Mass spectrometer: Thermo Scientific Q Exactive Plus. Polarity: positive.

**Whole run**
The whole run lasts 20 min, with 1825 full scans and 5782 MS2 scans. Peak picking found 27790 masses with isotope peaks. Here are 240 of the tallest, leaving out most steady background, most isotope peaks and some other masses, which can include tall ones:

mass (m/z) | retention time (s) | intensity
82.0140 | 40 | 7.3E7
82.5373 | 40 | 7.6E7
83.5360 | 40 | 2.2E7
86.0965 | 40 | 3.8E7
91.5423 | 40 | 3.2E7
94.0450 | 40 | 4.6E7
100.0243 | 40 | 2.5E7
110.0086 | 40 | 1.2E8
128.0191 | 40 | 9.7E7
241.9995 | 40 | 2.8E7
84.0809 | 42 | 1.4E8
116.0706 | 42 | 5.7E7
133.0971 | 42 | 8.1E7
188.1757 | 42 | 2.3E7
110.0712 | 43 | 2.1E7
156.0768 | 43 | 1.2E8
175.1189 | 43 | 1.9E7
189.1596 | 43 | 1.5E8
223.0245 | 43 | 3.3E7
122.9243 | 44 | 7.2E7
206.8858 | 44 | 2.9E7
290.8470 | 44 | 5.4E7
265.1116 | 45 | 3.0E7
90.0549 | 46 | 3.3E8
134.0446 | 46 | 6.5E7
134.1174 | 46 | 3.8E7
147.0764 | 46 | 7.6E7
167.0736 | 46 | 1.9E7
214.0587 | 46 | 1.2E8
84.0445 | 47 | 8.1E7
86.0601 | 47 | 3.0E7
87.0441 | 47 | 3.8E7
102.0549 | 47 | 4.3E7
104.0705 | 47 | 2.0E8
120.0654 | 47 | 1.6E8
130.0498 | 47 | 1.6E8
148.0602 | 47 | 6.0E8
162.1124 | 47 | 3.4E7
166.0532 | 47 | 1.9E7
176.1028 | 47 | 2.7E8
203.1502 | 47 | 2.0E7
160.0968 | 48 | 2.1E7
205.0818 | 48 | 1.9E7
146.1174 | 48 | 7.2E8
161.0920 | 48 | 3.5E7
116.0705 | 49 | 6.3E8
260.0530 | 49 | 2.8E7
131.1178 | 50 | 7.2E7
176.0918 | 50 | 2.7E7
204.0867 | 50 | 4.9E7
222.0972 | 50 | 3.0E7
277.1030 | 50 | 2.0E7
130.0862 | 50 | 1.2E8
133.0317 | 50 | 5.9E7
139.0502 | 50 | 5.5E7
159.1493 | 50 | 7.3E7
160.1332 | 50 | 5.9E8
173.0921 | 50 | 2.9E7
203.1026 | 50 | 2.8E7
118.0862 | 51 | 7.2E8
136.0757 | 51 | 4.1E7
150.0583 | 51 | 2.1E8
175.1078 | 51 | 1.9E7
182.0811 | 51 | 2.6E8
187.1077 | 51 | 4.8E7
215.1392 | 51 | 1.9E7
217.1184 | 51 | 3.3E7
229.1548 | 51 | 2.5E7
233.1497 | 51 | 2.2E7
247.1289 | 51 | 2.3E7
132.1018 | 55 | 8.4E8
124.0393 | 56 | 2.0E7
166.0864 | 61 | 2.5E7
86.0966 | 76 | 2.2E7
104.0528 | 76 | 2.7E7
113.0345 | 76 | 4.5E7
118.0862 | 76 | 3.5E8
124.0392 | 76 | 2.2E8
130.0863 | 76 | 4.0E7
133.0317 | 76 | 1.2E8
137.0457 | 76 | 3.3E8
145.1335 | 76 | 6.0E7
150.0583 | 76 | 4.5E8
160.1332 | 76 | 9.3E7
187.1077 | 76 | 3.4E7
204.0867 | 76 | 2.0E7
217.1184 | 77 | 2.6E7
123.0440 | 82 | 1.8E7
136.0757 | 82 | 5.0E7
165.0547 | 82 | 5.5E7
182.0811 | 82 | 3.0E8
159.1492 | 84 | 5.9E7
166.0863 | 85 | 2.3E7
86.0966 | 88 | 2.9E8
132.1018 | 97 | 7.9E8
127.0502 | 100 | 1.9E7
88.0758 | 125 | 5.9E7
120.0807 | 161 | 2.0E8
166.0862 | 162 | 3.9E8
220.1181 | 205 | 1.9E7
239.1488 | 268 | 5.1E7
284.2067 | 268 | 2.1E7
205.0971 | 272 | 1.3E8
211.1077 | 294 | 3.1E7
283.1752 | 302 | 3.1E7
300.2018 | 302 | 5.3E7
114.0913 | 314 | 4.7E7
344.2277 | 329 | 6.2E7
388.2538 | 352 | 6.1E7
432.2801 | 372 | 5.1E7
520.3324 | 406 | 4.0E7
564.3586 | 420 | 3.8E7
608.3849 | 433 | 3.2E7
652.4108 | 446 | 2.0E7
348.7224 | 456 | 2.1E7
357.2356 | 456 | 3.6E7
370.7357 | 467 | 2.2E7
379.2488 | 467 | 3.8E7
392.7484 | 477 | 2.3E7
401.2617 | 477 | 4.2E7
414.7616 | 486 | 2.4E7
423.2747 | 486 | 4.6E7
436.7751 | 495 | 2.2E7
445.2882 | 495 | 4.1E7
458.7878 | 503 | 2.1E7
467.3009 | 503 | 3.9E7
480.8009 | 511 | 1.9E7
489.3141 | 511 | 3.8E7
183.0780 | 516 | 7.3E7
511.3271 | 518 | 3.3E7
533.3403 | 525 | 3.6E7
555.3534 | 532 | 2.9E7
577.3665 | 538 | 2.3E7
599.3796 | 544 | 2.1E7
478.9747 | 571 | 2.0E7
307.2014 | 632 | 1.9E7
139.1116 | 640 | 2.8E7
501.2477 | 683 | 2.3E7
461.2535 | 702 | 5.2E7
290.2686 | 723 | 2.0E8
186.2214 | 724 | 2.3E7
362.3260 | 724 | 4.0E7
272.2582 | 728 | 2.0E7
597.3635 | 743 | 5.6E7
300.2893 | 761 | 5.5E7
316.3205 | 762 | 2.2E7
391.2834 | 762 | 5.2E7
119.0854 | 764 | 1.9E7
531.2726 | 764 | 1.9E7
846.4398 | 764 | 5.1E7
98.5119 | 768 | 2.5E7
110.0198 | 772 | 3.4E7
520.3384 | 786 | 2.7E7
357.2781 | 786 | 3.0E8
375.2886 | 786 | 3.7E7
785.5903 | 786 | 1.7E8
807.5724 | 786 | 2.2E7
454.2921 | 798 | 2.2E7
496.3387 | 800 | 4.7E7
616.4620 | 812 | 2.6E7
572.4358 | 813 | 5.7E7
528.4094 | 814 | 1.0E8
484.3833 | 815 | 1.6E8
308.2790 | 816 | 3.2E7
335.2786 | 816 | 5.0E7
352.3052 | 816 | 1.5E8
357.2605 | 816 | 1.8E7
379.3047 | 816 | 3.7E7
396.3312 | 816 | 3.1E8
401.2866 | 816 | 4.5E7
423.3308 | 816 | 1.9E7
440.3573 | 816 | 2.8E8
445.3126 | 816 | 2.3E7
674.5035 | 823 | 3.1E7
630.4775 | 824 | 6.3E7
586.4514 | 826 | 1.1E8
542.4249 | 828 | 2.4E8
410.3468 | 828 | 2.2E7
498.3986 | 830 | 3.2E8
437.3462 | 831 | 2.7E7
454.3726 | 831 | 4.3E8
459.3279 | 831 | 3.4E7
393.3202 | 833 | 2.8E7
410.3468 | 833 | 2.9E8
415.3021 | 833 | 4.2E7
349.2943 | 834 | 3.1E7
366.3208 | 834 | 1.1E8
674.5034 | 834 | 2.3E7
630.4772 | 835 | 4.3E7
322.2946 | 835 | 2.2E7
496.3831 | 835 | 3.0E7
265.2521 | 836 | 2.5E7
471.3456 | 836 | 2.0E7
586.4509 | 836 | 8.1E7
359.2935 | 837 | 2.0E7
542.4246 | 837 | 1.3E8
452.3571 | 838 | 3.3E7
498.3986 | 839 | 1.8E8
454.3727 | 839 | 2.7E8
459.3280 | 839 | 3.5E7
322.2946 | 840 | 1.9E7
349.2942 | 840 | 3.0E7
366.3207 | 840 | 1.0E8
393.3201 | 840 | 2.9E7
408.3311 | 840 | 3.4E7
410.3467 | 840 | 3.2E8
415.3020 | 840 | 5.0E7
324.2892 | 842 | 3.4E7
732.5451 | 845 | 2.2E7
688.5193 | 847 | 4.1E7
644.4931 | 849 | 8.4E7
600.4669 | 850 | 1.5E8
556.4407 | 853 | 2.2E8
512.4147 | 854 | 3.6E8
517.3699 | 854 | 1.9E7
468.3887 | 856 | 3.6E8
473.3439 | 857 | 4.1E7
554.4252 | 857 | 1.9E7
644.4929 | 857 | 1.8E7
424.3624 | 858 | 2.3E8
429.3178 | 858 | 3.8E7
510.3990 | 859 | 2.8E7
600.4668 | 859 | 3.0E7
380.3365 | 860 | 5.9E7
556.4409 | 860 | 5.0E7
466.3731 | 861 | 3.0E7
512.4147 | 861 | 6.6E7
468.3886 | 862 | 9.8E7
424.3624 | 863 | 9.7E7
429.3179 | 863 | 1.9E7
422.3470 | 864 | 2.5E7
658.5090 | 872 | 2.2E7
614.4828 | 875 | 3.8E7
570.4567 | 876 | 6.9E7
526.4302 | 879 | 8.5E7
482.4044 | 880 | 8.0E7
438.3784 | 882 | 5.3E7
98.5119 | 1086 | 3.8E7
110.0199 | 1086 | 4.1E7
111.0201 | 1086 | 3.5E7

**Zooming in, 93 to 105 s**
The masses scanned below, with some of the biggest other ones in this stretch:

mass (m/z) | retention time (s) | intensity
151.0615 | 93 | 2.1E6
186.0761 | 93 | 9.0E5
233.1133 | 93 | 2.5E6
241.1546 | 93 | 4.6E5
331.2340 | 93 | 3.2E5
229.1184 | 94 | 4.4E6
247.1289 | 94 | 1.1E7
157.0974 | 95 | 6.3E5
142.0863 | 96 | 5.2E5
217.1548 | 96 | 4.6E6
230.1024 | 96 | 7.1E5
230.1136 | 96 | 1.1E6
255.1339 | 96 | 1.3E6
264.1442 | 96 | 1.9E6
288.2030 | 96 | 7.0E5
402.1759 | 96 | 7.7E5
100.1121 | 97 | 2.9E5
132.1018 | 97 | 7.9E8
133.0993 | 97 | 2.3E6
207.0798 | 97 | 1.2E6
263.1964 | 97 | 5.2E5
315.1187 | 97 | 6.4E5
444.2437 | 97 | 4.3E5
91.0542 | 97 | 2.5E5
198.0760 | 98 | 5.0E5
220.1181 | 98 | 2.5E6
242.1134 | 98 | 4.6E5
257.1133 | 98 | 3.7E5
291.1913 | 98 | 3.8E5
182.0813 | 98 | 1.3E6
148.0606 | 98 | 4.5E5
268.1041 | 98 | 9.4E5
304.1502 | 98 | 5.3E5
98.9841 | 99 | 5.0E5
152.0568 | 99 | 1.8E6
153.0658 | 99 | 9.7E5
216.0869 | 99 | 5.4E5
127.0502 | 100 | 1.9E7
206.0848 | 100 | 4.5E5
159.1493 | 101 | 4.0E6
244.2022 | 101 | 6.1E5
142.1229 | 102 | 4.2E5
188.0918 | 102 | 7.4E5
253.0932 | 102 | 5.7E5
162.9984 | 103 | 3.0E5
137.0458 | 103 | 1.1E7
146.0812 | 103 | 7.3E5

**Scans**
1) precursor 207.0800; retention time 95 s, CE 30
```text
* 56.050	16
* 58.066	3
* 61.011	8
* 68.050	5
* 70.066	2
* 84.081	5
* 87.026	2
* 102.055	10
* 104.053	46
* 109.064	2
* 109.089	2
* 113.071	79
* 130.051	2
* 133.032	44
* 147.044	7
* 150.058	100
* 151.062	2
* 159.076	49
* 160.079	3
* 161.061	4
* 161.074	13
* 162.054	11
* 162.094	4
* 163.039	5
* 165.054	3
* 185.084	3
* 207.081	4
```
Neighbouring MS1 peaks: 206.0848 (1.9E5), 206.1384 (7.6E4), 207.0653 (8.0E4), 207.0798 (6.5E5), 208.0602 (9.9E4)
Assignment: C7H14N2O3S, seen as [M+H]+. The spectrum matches Glycyl-dl-methionine, CSCCC(NC(=O)CN)C(=O)O (MSI level 2). Regioisomers cannot be ruled out by MS2. Class: Carboxylic acids and derivatives.
Assigned peaks: 207.081: precursor; 161.074: C6H13N2OS+ (CH2O2 lost); 159.076: C6H11N2O3+ (CH4S lost); 150.058: C5H12NO2S+ (*NC(CCSC)C(=O)O); 133.032: C5H9O2S+ (*C(CCSC)C(=O)O); 130.051: C5H8NO3+ (C2H7NS lost); 113.071: C5H9N2O+ (C2H6O2S lost); 104.053: C4H10NS+; 102.055: C4H8NO2+; 84.081: C5H10N+; 70.066: C4H8N+; 68.050: C4H6N+; 61.011: C2H5S+; 56.050: C3H6N+

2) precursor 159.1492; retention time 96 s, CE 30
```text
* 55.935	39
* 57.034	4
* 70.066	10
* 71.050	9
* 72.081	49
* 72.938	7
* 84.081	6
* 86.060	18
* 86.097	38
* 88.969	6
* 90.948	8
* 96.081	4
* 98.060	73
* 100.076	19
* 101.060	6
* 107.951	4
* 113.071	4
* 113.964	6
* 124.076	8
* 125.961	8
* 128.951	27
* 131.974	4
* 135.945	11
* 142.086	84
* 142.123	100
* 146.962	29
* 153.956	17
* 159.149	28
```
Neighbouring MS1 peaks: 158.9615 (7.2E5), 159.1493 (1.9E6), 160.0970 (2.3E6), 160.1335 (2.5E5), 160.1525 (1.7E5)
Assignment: C8H19N2O+; most likely C8H18N2O as [M+H]+. No structure assigned. Some main peaks are unassigned, so the spectrum may be mixed.

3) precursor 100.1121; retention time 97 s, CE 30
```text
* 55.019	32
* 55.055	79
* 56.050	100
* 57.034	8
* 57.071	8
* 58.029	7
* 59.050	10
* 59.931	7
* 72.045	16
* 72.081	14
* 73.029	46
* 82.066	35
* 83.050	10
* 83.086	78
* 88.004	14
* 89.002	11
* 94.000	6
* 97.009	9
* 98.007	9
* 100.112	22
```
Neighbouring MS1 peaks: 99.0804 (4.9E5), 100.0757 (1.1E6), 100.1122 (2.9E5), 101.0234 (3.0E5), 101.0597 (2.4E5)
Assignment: [M+H]+ of C6H13N; best candidate, uncertain: Cyclohexylamine, NC1CCCCC1. A better scan would help confirm this. The spectrum may be mixed.
Assigned peaks: 100.112: precursor; 83.086: C6H11+ (NH3 lost); 72.081: C4H10N+ (C2H4 lost); 57.071: C4H9+ (C2H5N lost); 56.050: C3H6N+ (C3H8 lost); 55.055: C4H7+ (C2H7N lost)
Ranked candidates for C6H13N [M+H]+: Cyclohexylamine, NC1CCCCC1, p=0.57; none of these, p=0.43

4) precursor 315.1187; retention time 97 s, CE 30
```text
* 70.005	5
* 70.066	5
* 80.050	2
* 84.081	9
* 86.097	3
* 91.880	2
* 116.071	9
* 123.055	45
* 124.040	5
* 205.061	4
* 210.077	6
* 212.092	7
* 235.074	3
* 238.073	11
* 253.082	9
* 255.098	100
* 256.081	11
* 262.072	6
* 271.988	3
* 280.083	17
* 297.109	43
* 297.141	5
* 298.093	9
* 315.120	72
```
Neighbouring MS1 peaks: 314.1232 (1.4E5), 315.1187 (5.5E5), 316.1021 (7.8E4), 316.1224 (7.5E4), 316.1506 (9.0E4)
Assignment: Ion formula probably C13H19N2O7+.
Assigned peaks: 315.120: precursor; 298.093: C13H16NO7+ (NH3 lost); 297.109: C13H17N2O6+ (H2O lost); 280.083: C13H14NO6+ (H2O + NH3 lost); 262.072: C13H12NO5+ (2 H2O + NH3 lost); 256.081: C11H14NO6+ (C2H5NO lost); 255.098: C11H15N2O5+ (C2H4O2 lost); 253.082: C11H13N2O5+ (C2H6O2 lost); 212.092: C10H14NO4+; 210.077: C10H12NO4+; 205.061: C10H9N2O3+; 124.040: C6H6NO2+; 123.055: C6H7N2O+; 116.071: C5H10NO2+; 84.081: C5H10N+; 70.066: C4H8N+

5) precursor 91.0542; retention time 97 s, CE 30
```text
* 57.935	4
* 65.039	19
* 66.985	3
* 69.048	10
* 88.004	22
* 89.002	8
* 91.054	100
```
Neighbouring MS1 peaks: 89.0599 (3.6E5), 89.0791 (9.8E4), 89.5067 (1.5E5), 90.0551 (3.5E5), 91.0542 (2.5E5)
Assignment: Ion formula probably C7H7+.

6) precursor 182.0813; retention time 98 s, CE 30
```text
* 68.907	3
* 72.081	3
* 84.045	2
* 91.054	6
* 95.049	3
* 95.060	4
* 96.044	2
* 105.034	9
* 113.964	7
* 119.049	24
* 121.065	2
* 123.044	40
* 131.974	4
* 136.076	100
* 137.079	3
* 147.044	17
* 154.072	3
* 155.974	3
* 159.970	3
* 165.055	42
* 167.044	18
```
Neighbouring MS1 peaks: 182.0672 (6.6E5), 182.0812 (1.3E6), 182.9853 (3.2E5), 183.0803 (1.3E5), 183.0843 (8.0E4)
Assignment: Likely Tyrosine, NC(Cc1ccc(O)cc1)C(=O)O or a close isomer (C9H11NO3, [M+H]+).
Assigned peaks: 165.055: C9H9O3+ (NH3 lost); 147.044: C9H7O2+ (H2O + NH3 lost); 136.076: C8H10NO+ (CH2O2 lost); 123.044: C7H7O2+ (C2H5NO lost); 119.049: C8H7O+ (CH5NO2 lost); 105.034: C7H5O+ (C2H7NO2 lost); 91.054: C7H7+ (C2H5NO3 lost)
Ranked candidates for C9H11NO3 [M+H]+: Tyrosine, NC(Cc1ccc(O)cc1)C(=O)O, p=0.44; none of these, p=0.56

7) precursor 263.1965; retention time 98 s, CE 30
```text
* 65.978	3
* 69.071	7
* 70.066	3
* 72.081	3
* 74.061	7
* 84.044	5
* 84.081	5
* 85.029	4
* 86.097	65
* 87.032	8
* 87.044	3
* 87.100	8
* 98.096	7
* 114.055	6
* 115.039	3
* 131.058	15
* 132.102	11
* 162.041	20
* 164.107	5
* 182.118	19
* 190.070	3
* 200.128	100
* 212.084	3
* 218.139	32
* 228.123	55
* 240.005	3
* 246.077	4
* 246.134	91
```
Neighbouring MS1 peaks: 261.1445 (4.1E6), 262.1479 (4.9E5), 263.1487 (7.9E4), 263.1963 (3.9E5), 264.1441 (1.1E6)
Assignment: Composition C12H27N2O4+; not identified further. Class: Carboxylic acids and derivatives.
Assigned peaks: 218.139: C10H20NO4+ (C2H7N lost); 200.128: C10H18NO3+; 182.118: C10H16NO2+; 164.107: C10H14NO+; 132.102: C6H14NO2+; 114.055: C5H8NO2+; 98.096: C6H12N+; 86.097: C5H12N+; 84.081: C5H10N+; 84.044: C4H6NO+; 74.061: C3H8NO+; 69.071: C5H9+
Ranked candidates for C6H13NO2 [2M+H]+: Leucine, CC(C)CC(N)C(=O)O, p=0.15; Isoleucine, CCC(C)C(N)C(=O)O, p=0.10; Norleucine, CCCCC(N)C(=O)O, p=0.08; none of these, p=0.67

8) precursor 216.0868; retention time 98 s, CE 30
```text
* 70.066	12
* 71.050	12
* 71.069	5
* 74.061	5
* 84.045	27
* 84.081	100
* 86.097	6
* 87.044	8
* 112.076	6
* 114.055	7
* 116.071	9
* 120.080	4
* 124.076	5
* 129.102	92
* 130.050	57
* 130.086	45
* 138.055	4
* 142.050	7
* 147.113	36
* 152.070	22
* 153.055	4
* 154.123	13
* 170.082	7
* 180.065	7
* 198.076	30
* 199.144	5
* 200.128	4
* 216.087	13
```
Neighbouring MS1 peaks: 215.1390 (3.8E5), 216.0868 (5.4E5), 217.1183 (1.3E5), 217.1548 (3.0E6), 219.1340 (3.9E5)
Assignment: C9H14NO5+; most likely C9H13NO5 as [M+H]+. No structure assigned. Class: Carboxylic acids and derivatives.
Assigned peaks: 216.087: precursor; 198.076: C9H12NO4+ (H2O lost); 180.065: C9H10NO3+ (2 H2O lost); 170.082: C8H12NO3+ (CH2O2 lost); 153.055: C8H9O3+ (CH5NO2 lost); 152.070: C8H10NO2+ (CH2O2 + H2O lost); 142.050: C6H8NO3+ (C3H6O2 lost); 138.055: C7H8NO2+ (C2H6O3 lost); 130.086: C6H12NO2+ (C3H2O3 lost); 130.050: C5H8NO3+ (C4H6O2 lost); 124.076: C7H10NO+ (C2H4O4 lost); 116.071: C5H10NO2+; 114.055: C5H8NO2+; 112.076: C6H10NO+; 87.044: C4H7O2+; 86.097: C5H12N+; 84.081: C5H10N+; 84.045: C4H6NO+; 74.061: C3H8NO+; 71.050: C4H7O+; 70.066: C4H8N+

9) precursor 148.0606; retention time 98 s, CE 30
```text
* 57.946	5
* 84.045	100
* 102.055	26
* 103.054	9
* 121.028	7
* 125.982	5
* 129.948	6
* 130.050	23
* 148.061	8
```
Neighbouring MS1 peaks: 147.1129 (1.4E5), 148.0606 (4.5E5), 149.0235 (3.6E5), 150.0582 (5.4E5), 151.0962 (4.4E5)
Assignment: [M+H]+ of C5H9NO4: glutamic acid, NC(CCC(=O)O)C(=O)O.
Assigned peaks: 148.061: precursor; 130.050: C5H8NO3+ (H2O lost); 102.055: C4H8NO2+ (CH2O2 lost); 84.045: C4H6NO+ (CH2O2 + H2O lost)
Ranked candidates for C5H9NO4 [M+H]+: glutamic acid, NC(CCC(=O)O)C(=O)O, p=0.92; none of these, p=0.08

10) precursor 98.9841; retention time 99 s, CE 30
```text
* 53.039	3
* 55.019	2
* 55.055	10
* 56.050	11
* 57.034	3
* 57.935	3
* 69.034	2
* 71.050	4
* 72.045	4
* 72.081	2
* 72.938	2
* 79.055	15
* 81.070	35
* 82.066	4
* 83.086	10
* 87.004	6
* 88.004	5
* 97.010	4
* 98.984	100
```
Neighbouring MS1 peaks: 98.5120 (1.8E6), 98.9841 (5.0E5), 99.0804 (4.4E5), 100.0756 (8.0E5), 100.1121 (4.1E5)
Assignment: Composition C2H4KO2+; not identified further. Possibly formed in the source. The spectrum may be mixed.

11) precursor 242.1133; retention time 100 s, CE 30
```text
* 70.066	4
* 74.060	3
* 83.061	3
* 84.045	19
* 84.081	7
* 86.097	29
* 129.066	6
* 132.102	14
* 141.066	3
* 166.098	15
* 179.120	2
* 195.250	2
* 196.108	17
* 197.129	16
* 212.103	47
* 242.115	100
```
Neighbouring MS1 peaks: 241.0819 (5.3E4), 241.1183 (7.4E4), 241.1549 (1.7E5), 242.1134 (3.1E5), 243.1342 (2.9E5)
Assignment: Composition C10H16N3O4+; not identified further.
Assigned peaks: 242.115: precursor; 212.103: C9H14N3O3+ (CH2O lost); 196.108: C9H14N3O2+ (CH2O2 lost); 166.098: C8H12N3O+ (C2H4O3 lost); 141.066: C6H9N2O2+; 132.102: C6H14NO2+; 129.066: C5H9N2O2+; 86.097: C5H12N+; 84.081: C5H10N+; 84.045: C4H6NO+; 83.061: C4H7N2+; 74.060: C3H8NO+; 70.066: C4H8N+

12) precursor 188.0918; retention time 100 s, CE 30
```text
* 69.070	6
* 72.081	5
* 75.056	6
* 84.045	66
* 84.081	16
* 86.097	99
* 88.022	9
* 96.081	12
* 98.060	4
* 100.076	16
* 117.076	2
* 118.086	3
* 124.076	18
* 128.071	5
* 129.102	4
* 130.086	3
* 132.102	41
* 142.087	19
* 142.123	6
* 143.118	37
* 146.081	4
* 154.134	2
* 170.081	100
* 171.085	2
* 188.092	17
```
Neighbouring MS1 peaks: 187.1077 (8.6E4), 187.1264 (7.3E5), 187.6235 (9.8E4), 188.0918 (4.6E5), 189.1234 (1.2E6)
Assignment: Composition C8H14NO4+; not identified further. Class: Carboxylic acids and derivatives.
Assigned peaks: 188.092: precursor; 170.081: C8H12NO3+ (H2O lost); 142.087: C7H12NO2+ (CH2O2 lost); 132.102: C6H14NO2+ (C2O2 lost); 128.071: C6H10NO2+ (C2H4O2 lost); 124.076: C7H10NO+ (CH2O2 + H2O lost); 100.076: C5H10NO+ (C3H4O3 lost); 96.081: C6H10N+ (C2H4O4 lost); 86.097: C5H12N+; 84.081: C5H10N+; 84.045: C4H6NO+; 72.081: C4H10N+; 69.070: C5H9+

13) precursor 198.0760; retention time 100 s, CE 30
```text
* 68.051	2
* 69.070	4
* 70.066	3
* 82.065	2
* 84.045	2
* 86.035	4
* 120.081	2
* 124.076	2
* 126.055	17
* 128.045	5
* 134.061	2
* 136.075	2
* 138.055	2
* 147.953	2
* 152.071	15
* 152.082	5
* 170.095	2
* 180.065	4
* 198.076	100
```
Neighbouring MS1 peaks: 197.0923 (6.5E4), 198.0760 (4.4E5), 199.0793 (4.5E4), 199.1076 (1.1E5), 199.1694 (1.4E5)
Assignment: Elutes with scan 8, which has this ion among its fragments, so it may be a piece formed before the scan. Without that clue: Composition C9H12NO4+; not identified further.
Assigned peaks: 198.076: precursor; 180.065: C9H10NO3+ (H2O lost); 152.071: C8H10NO2+ (CH2O2 lost); 138.055: C7H8NO2+ (C2H4O2 lost); 136.075: C8H10NO+ (CH2O3 lost); 134.061: C8H8NO+ (CH2O2 + H2O lost); 126.055: C6H8NO2+ (C3H4O2 lost); 124.076: C7H10NO+ (C2H2O3 lost); 120.081: C8H10N+ (CH2O4 lost); 84.045: C4H6NO+; 82.065: C5H8N+; 70.066: C4H8N+; 69.070: C5H9+

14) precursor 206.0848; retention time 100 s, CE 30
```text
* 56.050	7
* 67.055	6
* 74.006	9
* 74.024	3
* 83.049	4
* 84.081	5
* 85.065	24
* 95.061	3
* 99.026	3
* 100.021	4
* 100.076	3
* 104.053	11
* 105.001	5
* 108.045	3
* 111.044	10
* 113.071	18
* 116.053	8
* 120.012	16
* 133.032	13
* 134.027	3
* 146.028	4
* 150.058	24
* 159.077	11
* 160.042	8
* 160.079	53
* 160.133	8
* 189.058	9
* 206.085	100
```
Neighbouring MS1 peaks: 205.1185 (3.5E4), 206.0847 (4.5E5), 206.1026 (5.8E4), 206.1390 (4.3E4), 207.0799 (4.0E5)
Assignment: Composition C8H16NO3S+; not identified further.
Assigned peaks: 206.085: precursor; 189.058: C8H13O3S+ (NH3 lost); 160.079: C7H14NOS+ (CH2O2 lost); 160.042: C6H10NO2S+ (C2H6O lost); 150.058: C5H12NO2S+ (C3H4O lost); 146.028: C5H8NO2S+ (C3H8O lost); 134.027: C4H8NO2S+ (C4H8O lost); 133.032: C5H9O2S+ (C3H7NO lost); 120.012: C3H6NO2S+ (C5H10O lost); 116.053: C5H10NS+ (C3H6O3 lost); 111.044: C6H7O2+; 108.045: C6H6NO+; 105.001: C3H5O2S+; 104.053: C4H10NS+; 100.076: C5H10NO+; 100.021: C4H6NS+; 99.026: C5H7S+; 85.065: C5H9O+; 84.081: C5H10N+; 83.049: C5H7O+; 74.024: C2H4NO2+; 74.006: C2H4NS+; 67.055: C5H7+; 56.050: C3H6N+

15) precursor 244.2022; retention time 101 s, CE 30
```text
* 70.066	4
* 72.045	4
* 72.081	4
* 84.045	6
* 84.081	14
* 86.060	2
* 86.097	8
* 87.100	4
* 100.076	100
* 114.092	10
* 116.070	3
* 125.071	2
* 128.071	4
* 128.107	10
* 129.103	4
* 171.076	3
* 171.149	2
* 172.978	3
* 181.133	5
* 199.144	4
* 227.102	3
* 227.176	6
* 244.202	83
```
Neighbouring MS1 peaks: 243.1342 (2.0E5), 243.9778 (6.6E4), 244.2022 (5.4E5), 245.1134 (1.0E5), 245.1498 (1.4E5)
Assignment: C12H26N3O2+; most likely C12H25N3O2 as [M+H]+. No structure assigned. Class: Carboxylic acids and derivatives.
Assigned peaks: 244.202: precursor; 227.176: C12H23N2O2+ (NH3 lost); 199.144: C10H19N2O2+ (C2H7N lost); 181.133: C10H17N2O+; 129.103: C6H13N2O+; 128.107: C7H14NO+; 114.092: C6H12NO+; 100.076: C5H10NO+; 86.097: C5H12N+; 84.081: C5H10N+; 84.045: C4H6NO+; 72.081: C4H10N+; 72.045: C3H6NO+
Ranked candidates for C12H25N3O2 [M+H]+: CCC(=O)NCCCCNCCCNC(C)=O (in silico), p=0.17; CCC(=O)NCCCNCCCCNC(C)=O (in silico), p=0.04; none of these, p=0.79

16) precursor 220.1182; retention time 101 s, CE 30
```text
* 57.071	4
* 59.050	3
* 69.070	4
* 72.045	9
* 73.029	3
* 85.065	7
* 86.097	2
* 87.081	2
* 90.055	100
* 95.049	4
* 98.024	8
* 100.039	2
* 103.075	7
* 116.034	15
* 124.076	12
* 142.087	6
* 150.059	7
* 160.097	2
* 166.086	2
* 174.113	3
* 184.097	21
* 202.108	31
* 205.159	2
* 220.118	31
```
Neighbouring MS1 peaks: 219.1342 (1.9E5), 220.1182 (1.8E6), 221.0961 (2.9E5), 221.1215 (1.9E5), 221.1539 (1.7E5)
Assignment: pantothenic acid, C9H17NO5, [M+H]+, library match (level 2). SMILES CC(C)(CO)C(O)C(=O)NCCC(=O)O. Class: Organooxygen compounds.
Assigned peaks: 220.118: precursor; 202.108: C9H16NO4+ (H2O lost); 184.097: C9H14NO3+ (2 H2O lost); 174.113: C8H16NO3+ (CH2O2 lost); 166.086: C9H12NO2+ (3 H2O lost); 160.097: C7H14NO3+ (*CNC(=O)C(O)C(C)(C)CO); 142.087: C7H12NO2+ (C2H6O3 lost); 124.076: C7H10NO+; 116.034: C4H6NO3+ (*C(=O)NCCC(=O)O); 103.075: C5H11O2+ (*C(O)C(C)(C)CO); 100.039: C4H6NO2+; 98.024: C4H4NO2+; 95.049: C6H7O+; 90.055: C3H8NO2+; 87.081: C5H11O+; 86.097: C5H12N+; 85.065: C5H9O+; 73.029: C3H5O2+; 72.045: C3H6NO+; 69.070: C5H9+; 59.050: C3H7O+; 57.071: C4H9+

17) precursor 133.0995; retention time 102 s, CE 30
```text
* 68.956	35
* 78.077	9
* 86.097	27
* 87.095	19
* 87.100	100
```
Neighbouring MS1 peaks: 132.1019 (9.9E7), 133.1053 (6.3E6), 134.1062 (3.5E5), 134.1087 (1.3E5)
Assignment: No formula scored well. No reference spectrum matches. The spectrum may be mixed.

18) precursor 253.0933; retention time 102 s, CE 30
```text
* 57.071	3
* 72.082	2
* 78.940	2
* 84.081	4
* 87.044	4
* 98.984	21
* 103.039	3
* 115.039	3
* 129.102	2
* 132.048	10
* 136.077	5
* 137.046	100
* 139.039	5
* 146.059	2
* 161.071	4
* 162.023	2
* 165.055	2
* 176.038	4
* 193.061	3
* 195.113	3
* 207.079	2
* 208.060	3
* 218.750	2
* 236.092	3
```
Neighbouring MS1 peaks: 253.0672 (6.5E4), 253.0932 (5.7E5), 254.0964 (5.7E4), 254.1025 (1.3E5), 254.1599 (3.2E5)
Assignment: C10H13N4O4+; most likely C10H12N4O4 as [M+H]+. No structure assigned.
Assigned peaks: 139.039: C7H7O3+; 137.046: C5H5N4O+; 87.044: C4H7O2+

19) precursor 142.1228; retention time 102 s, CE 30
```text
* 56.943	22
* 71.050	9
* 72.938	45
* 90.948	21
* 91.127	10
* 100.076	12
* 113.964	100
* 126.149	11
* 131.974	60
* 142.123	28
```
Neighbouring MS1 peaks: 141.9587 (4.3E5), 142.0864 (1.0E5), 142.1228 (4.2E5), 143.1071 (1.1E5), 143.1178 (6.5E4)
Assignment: Appears at about the same time as scan 2, and together they fit one molecule, C8H18N2O, as [M+H]+ there and [M+H-NH3]+ here. That would make the ion C8H16NO+.

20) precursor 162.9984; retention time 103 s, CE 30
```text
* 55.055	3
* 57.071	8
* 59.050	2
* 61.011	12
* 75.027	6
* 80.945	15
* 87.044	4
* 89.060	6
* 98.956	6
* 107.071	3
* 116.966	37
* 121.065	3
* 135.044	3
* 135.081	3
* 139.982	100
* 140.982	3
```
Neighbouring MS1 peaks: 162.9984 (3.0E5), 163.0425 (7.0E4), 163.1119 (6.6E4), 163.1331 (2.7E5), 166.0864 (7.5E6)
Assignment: Likely inorganic or metal-containing ion. The spectrum may be mixed.

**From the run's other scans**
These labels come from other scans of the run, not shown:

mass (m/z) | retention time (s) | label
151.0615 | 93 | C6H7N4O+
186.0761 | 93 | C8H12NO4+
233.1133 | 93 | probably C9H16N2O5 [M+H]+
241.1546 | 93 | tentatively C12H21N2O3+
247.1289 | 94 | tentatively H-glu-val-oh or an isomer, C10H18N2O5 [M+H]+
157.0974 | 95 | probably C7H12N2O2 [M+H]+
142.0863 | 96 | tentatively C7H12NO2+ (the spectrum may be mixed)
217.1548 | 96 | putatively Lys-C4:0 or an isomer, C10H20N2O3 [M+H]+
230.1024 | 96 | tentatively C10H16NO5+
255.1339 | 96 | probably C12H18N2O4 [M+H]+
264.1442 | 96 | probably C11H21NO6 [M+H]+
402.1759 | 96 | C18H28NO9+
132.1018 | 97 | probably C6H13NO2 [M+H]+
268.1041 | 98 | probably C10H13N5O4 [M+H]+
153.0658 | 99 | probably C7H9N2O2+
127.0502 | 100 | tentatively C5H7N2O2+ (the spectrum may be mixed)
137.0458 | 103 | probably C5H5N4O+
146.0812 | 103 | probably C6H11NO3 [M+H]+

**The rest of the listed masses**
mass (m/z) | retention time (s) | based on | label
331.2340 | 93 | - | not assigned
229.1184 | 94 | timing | probably [M+H-H2O]+ of the molecule that gives 247.1289 (tentatively H-glu-val-oh or an isomer)
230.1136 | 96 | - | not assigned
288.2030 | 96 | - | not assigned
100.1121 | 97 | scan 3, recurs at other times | tentatively Cyclohexylamine, C6H13N [M+H]+ (the spectrum may be mixed), usually a lab contaminant (perhaps background, or a peak's tail)
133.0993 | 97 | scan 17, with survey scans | probably an isotope peak of 132.1018
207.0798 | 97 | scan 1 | putatively Glycyl-dl-methionine, C7H14N2O3S [M+H]+
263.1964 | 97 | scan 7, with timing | probably [2M+H]+ of the molecule that gives 132.1018 (C6H13NO2)
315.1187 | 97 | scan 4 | tentatively C13H19N2O7+
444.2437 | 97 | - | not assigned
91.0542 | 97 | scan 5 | tentatively C7H7+
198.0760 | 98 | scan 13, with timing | C9H12NO4+, probably an in-source fragment of the molecule that gives 216.0869 (C9H13NO5)
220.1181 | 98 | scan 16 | putatively pantothenic acid, C9H17NO5 [M+H]+
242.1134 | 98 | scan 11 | C10H16N3O4+
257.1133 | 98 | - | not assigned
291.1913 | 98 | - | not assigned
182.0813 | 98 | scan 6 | likely Tyrosine or an isomer, C9H11NO3 [M+H]+
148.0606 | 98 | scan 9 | glutamic acid, C5H9NO4 [M+H]+
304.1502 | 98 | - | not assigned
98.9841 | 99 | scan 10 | probably C2H4KO2+ (the spectrum may be mixed)
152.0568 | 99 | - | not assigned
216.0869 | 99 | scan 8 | probably C9H13NO5 [M+H]+
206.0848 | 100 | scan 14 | C8H16NO3S+
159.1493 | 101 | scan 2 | probably C8H18N2O [M+H]+ (the spectrum may be mixed)
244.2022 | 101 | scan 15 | probably C12H25N3O2 [M+H]+
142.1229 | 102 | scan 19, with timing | probably [M+H-NH3]+ of the molecule that gives 159.1493 (C8H18N2O)
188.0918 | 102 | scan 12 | C8H14NO4+
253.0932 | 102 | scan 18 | probably C10H12N4O4 [M+H]+
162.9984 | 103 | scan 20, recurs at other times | probably an inorganic or metal-containing ion (perhaps background, or a peak's tail)

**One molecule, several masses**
- At 94 s, 2 masses probably come from one molecule, tentatively H-glu-val-oh or an isomer (C10H18N2O5): 247.1289 [M+H]+ and 229.1184 [M+H-H2O]+.
- At 97 s, 2 masses probably come from one molecule, C6H13NO2: 132.1018 [M+H]+ and 263.1964 [2M+H]+.
- At 99 s, 2 masses probably come from one molecule, C9H13NO5: 216.0869 [M+H]+ and 198.0760 fragment.
- At 101 s, 2 masses probably come from one molecule, C8H18N2O: 159.1493 [M+H]+ and 142.1229 [M+H-NH3]+.